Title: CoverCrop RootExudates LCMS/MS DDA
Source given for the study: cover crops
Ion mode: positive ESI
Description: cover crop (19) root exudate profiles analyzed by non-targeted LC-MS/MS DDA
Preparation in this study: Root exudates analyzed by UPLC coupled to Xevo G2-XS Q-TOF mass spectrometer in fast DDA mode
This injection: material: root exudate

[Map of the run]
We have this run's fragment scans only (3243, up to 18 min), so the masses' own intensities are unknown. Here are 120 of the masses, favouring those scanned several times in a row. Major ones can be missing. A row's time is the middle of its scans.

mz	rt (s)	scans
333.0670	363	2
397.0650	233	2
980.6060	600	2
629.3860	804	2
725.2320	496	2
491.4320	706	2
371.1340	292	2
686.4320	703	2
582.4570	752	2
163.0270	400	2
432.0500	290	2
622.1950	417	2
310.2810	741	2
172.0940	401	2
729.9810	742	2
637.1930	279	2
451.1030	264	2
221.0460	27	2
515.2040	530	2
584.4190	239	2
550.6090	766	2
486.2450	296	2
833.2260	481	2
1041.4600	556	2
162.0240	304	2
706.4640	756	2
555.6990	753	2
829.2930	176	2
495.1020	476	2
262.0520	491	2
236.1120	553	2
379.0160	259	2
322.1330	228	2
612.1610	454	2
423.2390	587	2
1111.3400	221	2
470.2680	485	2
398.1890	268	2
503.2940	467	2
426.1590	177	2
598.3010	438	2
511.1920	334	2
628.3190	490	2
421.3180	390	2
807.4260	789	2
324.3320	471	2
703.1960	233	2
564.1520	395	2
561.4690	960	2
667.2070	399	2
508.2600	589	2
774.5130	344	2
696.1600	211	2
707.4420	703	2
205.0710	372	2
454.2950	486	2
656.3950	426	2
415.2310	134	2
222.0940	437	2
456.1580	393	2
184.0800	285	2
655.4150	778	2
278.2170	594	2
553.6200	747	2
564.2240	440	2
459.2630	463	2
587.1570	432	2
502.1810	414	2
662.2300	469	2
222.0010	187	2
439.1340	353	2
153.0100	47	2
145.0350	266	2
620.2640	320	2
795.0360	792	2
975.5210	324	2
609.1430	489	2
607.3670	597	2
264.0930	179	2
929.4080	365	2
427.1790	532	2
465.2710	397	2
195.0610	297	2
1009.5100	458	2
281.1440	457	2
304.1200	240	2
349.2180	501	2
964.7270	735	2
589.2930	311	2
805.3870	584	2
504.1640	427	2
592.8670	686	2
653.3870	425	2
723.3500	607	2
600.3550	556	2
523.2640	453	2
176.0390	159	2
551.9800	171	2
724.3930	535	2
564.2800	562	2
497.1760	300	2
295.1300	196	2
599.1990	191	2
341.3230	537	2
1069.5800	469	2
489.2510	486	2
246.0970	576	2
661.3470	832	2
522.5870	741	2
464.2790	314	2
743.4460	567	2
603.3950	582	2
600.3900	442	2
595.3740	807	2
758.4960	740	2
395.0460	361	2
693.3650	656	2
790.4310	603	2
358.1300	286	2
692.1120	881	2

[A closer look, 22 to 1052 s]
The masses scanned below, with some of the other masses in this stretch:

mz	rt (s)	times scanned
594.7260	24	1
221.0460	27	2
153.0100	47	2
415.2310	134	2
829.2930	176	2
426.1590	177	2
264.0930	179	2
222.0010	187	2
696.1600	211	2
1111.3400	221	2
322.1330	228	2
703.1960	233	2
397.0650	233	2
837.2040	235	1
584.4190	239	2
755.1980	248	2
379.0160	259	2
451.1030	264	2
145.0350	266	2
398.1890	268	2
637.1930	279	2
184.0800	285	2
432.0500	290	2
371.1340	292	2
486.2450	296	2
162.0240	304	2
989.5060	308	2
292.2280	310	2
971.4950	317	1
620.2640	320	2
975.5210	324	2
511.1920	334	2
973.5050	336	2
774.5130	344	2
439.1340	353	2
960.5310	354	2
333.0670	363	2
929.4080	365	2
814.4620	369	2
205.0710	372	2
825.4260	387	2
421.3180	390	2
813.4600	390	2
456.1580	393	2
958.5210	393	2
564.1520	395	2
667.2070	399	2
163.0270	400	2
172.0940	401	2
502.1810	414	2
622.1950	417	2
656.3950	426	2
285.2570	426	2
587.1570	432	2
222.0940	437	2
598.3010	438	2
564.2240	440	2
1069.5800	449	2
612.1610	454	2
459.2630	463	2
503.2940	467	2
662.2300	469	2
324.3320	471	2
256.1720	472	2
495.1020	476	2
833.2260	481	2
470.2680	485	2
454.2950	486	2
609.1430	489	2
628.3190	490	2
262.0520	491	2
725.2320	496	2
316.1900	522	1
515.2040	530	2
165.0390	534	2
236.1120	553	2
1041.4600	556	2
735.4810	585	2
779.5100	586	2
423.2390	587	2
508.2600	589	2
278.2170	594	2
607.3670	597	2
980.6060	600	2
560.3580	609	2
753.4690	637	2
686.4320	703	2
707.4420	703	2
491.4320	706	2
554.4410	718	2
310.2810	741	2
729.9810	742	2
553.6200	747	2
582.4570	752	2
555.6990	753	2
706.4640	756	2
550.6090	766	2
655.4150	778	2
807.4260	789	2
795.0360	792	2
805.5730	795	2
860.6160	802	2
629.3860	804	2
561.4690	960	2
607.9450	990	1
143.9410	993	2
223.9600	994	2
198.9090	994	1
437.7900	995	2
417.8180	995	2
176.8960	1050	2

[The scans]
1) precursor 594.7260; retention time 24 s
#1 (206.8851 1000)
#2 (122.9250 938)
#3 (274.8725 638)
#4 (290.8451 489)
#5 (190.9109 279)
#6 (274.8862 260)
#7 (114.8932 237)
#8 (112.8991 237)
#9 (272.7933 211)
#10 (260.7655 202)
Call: Likely inorganic or metal-containing ion. Estimated probability 0.65.

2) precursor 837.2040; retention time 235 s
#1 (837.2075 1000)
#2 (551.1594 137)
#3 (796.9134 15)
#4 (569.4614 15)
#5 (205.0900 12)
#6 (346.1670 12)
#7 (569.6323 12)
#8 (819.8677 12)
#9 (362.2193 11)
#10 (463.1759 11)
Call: Ion formula probably C35H42NaO22+. Estimated probability 0.57.

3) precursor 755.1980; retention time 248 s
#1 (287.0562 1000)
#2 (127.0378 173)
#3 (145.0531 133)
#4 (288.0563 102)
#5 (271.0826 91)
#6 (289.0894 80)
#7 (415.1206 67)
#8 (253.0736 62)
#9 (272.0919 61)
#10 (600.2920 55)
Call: [M+H]+ of C33H38O20; probably CC(O)(CC(=O)O)CC(=O)OCC1OC(Oc2c(-c3ccc(O)cc3)oc3cc(OC4OC(CO)C(O)C(O)C4O)cc(O)c3c2=O)C(O)C(O)C1O or a near isomer. Estimated probability 0.74.
Fragment ions:
- 127.0378 C6H7O3+
- 271.0826 C12H15O7+
- 287.0562 C15H11O6+
- 289.0894 C12H17O8+

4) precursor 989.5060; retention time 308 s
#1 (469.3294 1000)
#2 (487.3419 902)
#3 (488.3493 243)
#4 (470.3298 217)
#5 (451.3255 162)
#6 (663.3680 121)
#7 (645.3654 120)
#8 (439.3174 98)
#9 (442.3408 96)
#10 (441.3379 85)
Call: Ion formula probably C52H77O18+. Estimated probability 0.51.
Fragment ions:
- 439.3174 C29H43O3+
- 441.3379 C29H45O3+
- 451.3255 C23H47O8+
- 469.3294 C30H45O4+
- 487.3419 C30H47O5+
- 663.3680 C36H55O11+

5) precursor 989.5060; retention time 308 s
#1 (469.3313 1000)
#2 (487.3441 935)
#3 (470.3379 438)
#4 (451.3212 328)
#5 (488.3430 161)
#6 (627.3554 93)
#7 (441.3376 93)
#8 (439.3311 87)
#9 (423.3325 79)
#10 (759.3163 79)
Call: Ion formula probably C52H77O18+. Estimated probability 0.51.
Fragment ions:
- 423.3325 C22H47O7+
- 441.3376 C29H45O3+
- 451.3212 C30H43O3+
- 469.3313 C30H45O4+
- 487.3441 C30H47O5+
- 759.3163 C39H51O15+

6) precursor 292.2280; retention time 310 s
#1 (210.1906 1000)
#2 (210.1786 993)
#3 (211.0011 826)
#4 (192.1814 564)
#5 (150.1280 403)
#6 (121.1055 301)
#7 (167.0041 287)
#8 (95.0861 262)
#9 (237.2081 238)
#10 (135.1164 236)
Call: Ion formula probably C18H30NO2+.

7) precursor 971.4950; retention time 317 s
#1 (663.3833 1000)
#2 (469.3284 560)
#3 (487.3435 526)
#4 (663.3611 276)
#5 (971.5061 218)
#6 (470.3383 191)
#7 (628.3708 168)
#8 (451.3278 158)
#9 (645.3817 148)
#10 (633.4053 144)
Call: Ion formula probably C48H75O20+. Estimated probability 0.57.
Candidates for C48H74O20 [M+H]+, with the chance of each:
- Uralsaponin S, CC1OC(OC2C(OC3C(OC4CCC5(C)C(CCC6(C)C5C(=O)C=C5C7CC(C)(C(=O)O)C(O)CC7(C)CCC56C)C4(C)C)OC(C(=O)O)C(O)C3O)OC(CO)C(O)C2O)C(O)C(O)C1O, p=0.20
- not listed, p=0.80
Fragment ions:
- 451.3278 C23H47O8+
- 469.3284 C30H45O4+
- 487.3435 C30H47O5+
- 645.3817 C33H57O12+
- 663.3611 C32H55O14+
- 663.3833 C29H59O16+

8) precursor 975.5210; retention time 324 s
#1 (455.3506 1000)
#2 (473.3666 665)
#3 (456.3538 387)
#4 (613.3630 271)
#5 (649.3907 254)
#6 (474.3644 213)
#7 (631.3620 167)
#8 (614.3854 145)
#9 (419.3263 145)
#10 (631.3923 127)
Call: Ion formula probably C48H79O20+. Estimated probability 0.64.
Candidates for C48H78O20 [M+H]+, with the chance of each:
- CC1OC(OC2C(OC3C(OC4CCC5(C)C(CCC6(C)C5CC=C5C7CC(C)(CO)C(O)C(O)C7(C)CCC56C)C4(C)CO)OC(C(=O)O)C(O)C3O)OC(CO)C(O)C2O)C(O)C(O)C1O, p=0.20
- CC1OC(OC2C(C(=O)O)OC(OC3CCC4(C)C(CCC5(C)C4CC=C4C6CC(C)(C)C(O)C(O)C6(CO)C(O)CC45C)C3(C)C)C(OC3OC(CO)C(O)C(O)C3O)C2O)C(O)C(O)C1O, p=0.04
- not listed, p=0.76
Fragment ions:
- 455.3506 C30H47O3+
- 473.3666 C30H49O4+
- 613.3630 C32H53O11+
- 631.3923 C29H59O14+
- 649.3907 C36H57O10+

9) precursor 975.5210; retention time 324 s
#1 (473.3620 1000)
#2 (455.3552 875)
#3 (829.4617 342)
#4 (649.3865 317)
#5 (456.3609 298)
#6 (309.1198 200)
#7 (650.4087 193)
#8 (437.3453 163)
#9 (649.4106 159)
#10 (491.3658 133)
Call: C48H79O20+; most likely C48H78O20 as [M+H]+. No structure assigned. Estimated probability 0.72.
Candidates for C48H78O20 [M+H]+, with the chance of each:
- CC1OC(OC2C(OC3C(OC4CCC5(C)C(CCC6(C)C5CC=C5C7CC(C)(CO)C(O)C(O)C7(C)CCC56C)C4(C)CO)OC(C(=O)O)C(O)C3O)OC(CO)C(O)C2O)C(O)C(O)C1O, p=0.20
- not listed, p=0.80
Fragment ions:
- 309.1198 C12H21O9+
- 455.3552 C30H47O3+
- 473.3620 C30H49O4+
- 491.3658 C37H47+
- 649.4106 C33H61O12+
- 829.4617 C42H69O16+ (C6H10O4 lost)

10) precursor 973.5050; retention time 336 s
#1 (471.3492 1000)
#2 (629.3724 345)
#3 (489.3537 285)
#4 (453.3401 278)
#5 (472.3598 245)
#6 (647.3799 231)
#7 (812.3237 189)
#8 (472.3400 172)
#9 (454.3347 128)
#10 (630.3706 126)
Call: Ion formula probably C48H77O20+. Estimated probability 0.58.
Candidates for C48H76O20 [M+H]+, with the chance of each:
- CC1OC(OC2C(O)C(OC3C(O)CC4(C)C(CCC5(C)C4CC=C4C6CC(C)(C)CCC6(C(=O)OC6OC(CO)C(O)C(O)C6O)CCC45C)C3(C)CO)OC(C(=O)O)C2O)C(O)C(O)C1O, p=0.13
- CC1OC(OC2C(OC3C(OC4CCC5(C)C(CCC6(C)C5CC=C5C7CC(C)(C(=O)O)CCC7(C)C(O)CC56C)C4(C)CO)OC(C(=O)O)C(O)C3O)OC(CO)C(O)C2O)C(O)C(O)C1O, p=0.09
- CC1OC(OC2C(O)C(CO)OC(OC3C(O)C(OC4C(O)CC5(C)C(CCC6(C)C5CC=C5C7CC(C)(C)CCC7(C(=O)O)CCC56C)C4(C)CO)OC(C(=O)O)C3O)C2O)C(O)C(O)C1O, p=0.06
- not listed, p=0.72
Fragment ions:
- 471.3492 C30H47O4+

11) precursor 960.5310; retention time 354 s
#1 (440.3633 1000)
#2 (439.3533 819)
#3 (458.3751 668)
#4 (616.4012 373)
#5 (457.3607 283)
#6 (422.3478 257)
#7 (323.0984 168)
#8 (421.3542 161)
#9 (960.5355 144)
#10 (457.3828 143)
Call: Ion formula probably C51H78NO16+. Estimated probability 0.72.
Fragment ions:
- 323.0984 C12H19O10+
- 421.3542 C23H49O6+
- 422.3478 C22H48NO6+
- 439.3533 C30H47O2+
- 457.3828 C34H49+
- 960.5355 C51H78NO16+ (precursor)

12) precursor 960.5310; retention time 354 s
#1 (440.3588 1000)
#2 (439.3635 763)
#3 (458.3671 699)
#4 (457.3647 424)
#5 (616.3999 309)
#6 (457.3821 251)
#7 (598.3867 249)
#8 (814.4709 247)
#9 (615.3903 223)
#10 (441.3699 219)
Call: Ion formula probably C51H78NO16+. A better scan would help confirm this. Estimated probability 0.71.
Fragment ions:
- 457.3647 C30H49O3+
- 457.3821 C34H49+
- 458.3671 C29H48NO3+
- 598.3867 C39H52NO4+
- 814.4709 C45H68NO12+ (C6H10O4 lost)

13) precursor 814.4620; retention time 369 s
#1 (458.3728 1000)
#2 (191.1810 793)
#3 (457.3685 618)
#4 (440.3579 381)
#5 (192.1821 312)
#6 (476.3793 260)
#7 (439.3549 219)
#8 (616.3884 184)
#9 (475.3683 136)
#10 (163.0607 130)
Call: Ion formula probably C42H69O15+. The selected precursor is its M+1 isotope peak. Estimated probability 0.51.

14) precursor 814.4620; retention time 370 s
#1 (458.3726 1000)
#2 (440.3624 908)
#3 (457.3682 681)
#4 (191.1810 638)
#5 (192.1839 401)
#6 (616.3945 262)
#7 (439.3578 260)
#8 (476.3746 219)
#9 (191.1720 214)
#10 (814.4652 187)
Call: Ion formula probably C42H69O15+. The selected precursor is its M+1 isotope peak. Estimated probability 0.51.

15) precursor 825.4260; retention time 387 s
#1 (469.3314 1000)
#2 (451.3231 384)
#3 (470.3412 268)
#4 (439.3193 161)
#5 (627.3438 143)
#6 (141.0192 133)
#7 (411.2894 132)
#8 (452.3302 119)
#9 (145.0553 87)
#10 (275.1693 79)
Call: Ion formula probably C42H65O16+. Estimated probability 0.58.
Fragment ions:
- 141.0192 C6H5O4+
- 411.2894 C27H39O3+
- 439.3193 C29H43O3+
- 469.3314 C30H45O4+

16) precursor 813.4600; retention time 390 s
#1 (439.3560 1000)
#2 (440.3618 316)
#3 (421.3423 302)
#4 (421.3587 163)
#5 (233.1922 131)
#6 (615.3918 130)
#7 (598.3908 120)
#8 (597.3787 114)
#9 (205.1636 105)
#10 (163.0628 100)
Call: Ion formula probably C42H69O15+. Estimated probability 0.67.
Fragment ions:
- 233.1922 C16H25O+
- 421.3423 C30H45O+
- 439.3560 C30H47O2+
- 597.3787 C29H57O12+

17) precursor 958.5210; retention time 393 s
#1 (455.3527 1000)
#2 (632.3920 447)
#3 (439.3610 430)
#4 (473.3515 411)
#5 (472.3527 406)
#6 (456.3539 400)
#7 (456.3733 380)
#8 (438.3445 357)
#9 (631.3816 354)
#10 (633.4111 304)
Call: Ion formula probably C51H76NO16+. Estimated probability 0.57.
Fragment ions:
- 438.3445 C22H48NO7+
- 439.3610 C30H47O2+
- 455.3527 C30H47O3+
- 631.3816 C36H55O9+
- 632.3920 C39H54NO6+

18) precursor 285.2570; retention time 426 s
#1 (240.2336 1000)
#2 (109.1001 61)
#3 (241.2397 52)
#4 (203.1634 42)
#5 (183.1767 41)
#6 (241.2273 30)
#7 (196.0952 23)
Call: Ion formula C16H33N2O2+; adduct and structure open. Estimated probability 0.91.
Fragment ions:
- 109.1001 C8H13+ (C8H20N2O2 lost)
- 240.2336 C15H30NO+ (CH3NO lost)

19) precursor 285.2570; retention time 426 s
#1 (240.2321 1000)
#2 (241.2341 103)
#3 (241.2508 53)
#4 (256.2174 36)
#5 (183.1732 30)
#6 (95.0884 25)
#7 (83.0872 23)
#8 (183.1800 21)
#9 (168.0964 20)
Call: Ion formula C16H33N2O2+; adduct and structure open. Estimated probability 0.91.
Fragment ions:
- 240.2321 C15H30NO+ (CH3NO lost)

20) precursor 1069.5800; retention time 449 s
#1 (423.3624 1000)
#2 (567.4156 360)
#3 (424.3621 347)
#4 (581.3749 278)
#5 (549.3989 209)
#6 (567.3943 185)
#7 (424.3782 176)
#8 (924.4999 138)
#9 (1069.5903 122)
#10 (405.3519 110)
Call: Ion formula probably C51H89O23+. The call may need more than this one scan. Some main peaks are unassigned, so the spectrum may be mixed.

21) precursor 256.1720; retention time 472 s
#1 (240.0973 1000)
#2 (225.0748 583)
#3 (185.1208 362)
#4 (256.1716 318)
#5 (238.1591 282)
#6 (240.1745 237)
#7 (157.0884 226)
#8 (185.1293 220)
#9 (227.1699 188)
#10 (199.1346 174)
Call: Ion formula probably C17H22NO+. A better scan would help confirm this.

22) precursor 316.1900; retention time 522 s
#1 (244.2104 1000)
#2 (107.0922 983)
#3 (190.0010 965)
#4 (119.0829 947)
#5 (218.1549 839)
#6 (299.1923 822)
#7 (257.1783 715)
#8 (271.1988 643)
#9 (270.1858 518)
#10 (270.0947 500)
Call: Ion formula probably C19H26NO3+.

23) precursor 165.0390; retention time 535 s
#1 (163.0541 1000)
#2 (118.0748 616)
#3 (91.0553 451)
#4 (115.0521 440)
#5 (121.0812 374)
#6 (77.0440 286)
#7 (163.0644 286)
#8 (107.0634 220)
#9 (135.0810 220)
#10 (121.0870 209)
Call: Ion formula probably C4H6N4NaO2+. Another ion of the same compound would help confirm this.

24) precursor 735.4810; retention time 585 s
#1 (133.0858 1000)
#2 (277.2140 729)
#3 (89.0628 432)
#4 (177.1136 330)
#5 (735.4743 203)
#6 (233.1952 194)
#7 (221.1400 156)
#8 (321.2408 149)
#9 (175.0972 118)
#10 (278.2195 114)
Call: [M+H]+ of C38H70O13; a weak lead is CCCCCCCCc1ccc(OCCOCCOCCOCCOCCOCCOCCOCCOCCOCCOCCOCCO)cc1 or something close to it. Estimated probability 0.50.
Fragment ions:
- 133.0858 C6H13O3+
- 175.0972 C8H15O4+
- 177.1136 C8H17O4+
- 221.1400 C10H21O5+
- 277.2140 C18H29O2+
- 321.2408 C20H33O3+

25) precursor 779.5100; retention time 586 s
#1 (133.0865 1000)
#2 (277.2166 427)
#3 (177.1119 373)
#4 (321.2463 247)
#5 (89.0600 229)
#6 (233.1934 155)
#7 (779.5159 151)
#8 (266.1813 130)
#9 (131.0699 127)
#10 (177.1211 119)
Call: Ion formula probably C40H75O14+. Another ion of the same compound would help confirm this. Estimated probability 0.59.
Fragment ions:
- 89.0600 C4H9O2+
- 131.0699 C6H11O3+
- 133.0865 C6H13O3+
- 177.1119 C8H17O4+
- 277.2166 C18H29O2+
- 779.5159 C40H75O14+ (precursor)

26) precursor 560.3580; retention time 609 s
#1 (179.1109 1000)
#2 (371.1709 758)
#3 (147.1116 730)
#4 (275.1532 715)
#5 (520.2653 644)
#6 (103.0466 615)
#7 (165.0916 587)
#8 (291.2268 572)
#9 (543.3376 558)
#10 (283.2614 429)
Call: Ion formula probably C32H50NO7+. A better scan would help confirm this.

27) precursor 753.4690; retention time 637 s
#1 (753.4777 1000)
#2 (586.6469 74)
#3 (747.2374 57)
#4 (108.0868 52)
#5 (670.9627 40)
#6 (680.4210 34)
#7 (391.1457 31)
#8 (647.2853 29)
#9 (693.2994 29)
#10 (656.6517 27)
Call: Ion formula probably C36H74KO13+. Another ion of the same compound would help confirm this.

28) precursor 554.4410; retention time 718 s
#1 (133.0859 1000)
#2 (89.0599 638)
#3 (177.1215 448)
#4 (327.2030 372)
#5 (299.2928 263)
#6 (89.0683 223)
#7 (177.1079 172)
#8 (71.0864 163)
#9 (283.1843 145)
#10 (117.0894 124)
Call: Ion formula probably C32H60NO6+. Estimated probability 0.54.
Fragment ions:
- 71.0864 C5H11+
- 117.0894 C6H13O2+
- 299.2928 C19H39O2+

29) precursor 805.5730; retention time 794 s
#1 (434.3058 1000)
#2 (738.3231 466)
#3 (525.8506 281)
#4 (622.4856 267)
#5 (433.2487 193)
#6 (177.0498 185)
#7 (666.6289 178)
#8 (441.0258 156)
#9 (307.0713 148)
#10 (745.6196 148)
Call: Ion formula probably C42H82N2O10P+. Estimated probability 0.61.
Fragment ions:
- 177.0498 C5H9N2O5+

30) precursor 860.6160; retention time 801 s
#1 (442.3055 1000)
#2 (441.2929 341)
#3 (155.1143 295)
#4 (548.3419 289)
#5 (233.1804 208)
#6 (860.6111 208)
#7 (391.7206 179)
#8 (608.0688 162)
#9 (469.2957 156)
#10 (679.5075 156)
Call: Ion formula probably C52H84NaO8+. The selected precursor is its M+1 isotope peak.

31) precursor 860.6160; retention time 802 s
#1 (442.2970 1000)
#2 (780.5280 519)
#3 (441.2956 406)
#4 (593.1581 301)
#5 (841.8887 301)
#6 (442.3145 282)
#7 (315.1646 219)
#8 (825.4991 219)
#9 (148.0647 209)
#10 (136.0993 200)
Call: Ion formula probably C52H84NaO8+. The selected precursor is its M+1 isotope peak.

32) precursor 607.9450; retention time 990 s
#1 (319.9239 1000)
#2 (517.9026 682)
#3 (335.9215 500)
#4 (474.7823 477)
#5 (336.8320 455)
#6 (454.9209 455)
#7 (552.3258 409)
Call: Likely inorganic or metal-containing ion. Estimated probability 0.65.

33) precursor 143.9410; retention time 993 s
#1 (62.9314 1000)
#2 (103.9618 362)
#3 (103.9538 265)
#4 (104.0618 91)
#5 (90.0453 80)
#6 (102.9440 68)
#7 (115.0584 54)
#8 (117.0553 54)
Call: Likely inorganic or metal-containing ion. Estimated probability 0.80.

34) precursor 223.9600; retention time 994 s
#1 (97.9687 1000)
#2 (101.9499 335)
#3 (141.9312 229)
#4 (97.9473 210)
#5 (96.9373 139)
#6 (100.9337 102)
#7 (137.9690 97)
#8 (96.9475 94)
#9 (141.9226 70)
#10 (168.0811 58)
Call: Likely inorganic or metal-containing ion. Estimated probability 0.65.

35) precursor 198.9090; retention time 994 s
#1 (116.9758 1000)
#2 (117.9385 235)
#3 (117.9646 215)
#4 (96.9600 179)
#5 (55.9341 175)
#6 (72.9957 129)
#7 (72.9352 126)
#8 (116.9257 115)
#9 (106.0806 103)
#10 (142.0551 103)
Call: Likely inorganic or metal-containing ion. Estimated probability 0.65.

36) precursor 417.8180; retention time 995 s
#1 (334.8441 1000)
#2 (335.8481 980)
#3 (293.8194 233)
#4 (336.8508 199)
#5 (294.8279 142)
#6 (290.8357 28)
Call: Likely inorganic or metal-containing ion. Estimated probability 0.80.

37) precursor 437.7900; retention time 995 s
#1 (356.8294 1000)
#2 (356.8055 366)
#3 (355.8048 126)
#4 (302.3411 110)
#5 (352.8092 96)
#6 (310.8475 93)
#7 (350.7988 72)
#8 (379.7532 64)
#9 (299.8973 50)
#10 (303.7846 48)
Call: Likely inorganic or metal-containing ion. Estimated probability 0.65.

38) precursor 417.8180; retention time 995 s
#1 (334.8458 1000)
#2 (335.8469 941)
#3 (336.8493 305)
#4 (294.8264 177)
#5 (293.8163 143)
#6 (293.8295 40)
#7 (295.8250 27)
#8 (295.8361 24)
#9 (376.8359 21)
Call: Likely inorganic or metal-containing ion. Estimated probability 0.80.

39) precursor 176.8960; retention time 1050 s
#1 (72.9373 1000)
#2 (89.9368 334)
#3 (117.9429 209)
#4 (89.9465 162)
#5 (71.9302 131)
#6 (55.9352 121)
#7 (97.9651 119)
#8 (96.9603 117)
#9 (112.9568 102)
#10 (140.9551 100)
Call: Likely inorganic or metal-containing ion. Estimated probability 0.65.

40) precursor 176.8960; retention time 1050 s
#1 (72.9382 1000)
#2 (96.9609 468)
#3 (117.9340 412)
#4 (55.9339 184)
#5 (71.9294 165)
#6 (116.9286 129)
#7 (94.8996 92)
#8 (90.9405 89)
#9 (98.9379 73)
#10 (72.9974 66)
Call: Likely inorganic or metal-containing ion. Estimated probability 0.65.

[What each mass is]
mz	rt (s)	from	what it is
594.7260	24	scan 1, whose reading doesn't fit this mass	no label
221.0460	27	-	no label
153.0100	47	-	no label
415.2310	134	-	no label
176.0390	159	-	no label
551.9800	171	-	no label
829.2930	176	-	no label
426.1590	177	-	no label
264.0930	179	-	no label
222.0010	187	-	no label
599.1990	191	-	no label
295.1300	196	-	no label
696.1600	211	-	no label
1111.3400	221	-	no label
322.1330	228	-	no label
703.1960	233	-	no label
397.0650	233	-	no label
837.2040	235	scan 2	tentatively C35H42NaO22+
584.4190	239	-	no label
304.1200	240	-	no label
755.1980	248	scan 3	likely CC(O)(CC(=O)O)CC(=O)OCC1OC(Oc2c(-c3ccc(O)cc3)oc3cc(OC4OC(CO)C(O)C(O)C4O)cc(O)c3c2=O)C(O)C(O)C1O or an isomer, C33H38O20 [M+H]+
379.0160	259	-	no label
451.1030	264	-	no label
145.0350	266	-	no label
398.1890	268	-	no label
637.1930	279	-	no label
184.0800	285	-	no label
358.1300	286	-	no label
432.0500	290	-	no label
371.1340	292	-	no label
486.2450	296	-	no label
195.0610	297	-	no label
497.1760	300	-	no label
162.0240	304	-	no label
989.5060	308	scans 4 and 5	tentatively C52H77O18+
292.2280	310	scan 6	tentatively C18H30NO2+
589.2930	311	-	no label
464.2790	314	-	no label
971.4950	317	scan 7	tentatively C48H75O20+
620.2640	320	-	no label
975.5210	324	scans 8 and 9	probably C48H78O20 [M+H]+
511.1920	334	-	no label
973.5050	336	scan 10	tentatively C48H77O20+
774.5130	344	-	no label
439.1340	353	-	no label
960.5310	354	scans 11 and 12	tentatively C51H78NO16+
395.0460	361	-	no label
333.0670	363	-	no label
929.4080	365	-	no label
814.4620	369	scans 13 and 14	perhaps an isotope peak of C42H69O15+
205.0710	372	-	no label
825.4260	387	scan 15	tentatively C42H65O16+
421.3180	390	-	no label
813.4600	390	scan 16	tentatively C42H69O15+
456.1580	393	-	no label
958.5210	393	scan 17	tentatively C51H76NO16+
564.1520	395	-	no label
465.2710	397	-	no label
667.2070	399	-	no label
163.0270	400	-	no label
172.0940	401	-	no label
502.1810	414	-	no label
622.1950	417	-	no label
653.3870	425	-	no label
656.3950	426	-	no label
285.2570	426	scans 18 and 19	C16H33N2O2+
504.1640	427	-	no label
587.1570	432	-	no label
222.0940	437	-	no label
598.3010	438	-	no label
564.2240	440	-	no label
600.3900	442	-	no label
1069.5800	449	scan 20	tentatively C51H89O23+ (the spectrum may be mixed)
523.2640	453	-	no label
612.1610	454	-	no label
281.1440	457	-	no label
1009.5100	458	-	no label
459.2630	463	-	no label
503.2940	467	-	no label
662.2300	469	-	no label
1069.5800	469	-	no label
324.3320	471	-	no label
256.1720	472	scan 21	tentatively C17H22NO+
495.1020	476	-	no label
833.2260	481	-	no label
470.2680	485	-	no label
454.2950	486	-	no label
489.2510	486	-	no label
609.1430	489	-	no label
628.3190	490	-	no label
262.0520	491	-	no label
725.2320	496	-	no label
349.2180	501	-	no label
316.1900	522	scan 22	tentatively C19H26NO3+
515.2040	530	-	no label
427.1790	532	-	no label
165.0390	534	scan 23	tentatively C4H6N4NaO2+
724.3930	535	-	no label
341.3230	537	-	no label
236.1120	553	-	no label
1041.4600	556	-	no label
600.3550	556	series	likely an ethoxylated polymer, in a series 44.026 Da apart in neutral mass
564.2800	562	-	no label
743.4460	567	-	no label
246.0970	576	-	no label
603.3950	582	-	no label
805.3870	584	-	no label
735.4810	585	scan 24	tentatively CCCCCCCCc1ccc(OCCOCCOCCOCCOCCOCCOCCOCCOCCOCCOCCOCCO)cc1 or an isomer, C38H70O13 [M+H]+, usually a lab contaminant
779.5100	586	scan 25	tentatively C40H75O14+
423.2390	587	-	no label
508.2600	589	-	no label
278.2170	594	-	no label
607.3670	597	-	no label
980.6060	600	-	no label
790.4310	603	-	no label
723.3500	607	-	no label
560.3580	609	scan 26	tentatively C32H50NO7+
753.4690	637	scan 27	tentatively C36H74KO13+
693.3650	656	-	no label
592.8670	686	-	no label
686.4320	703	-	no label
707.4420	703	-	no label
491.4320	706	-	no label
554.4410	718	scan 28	tentatively C32H60NO6+
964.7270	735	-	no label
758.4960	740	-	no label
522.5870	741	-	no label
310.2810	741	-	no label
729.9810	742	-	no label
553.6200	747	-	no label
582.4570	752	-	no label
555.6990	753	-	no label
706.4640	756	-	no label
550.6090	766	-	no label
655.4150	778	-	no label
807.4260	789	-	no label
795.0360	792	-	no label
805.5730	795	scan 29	tentatively C42H82N2O10P+
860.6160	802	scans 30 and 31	perhaps an isotope peak of C52H84NaO8+
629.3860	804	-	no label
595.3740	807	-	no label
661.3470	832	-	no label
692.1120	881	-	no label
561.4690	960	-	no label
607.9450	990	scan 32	probably an inorganic or metal-containing ion
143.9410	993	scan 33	probably an inorganic or metal-containing ion
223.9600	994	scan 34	probably an inorganic or metal-containing ion
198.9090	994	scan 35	probably an inorganic or metal-containing ion
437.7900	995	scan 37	probably an inorganic or metal-containing ion
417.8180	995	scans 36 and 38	probably an inorganic or metal-containing ion
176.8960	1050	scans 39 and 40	probably an inorganic or metal-containing ion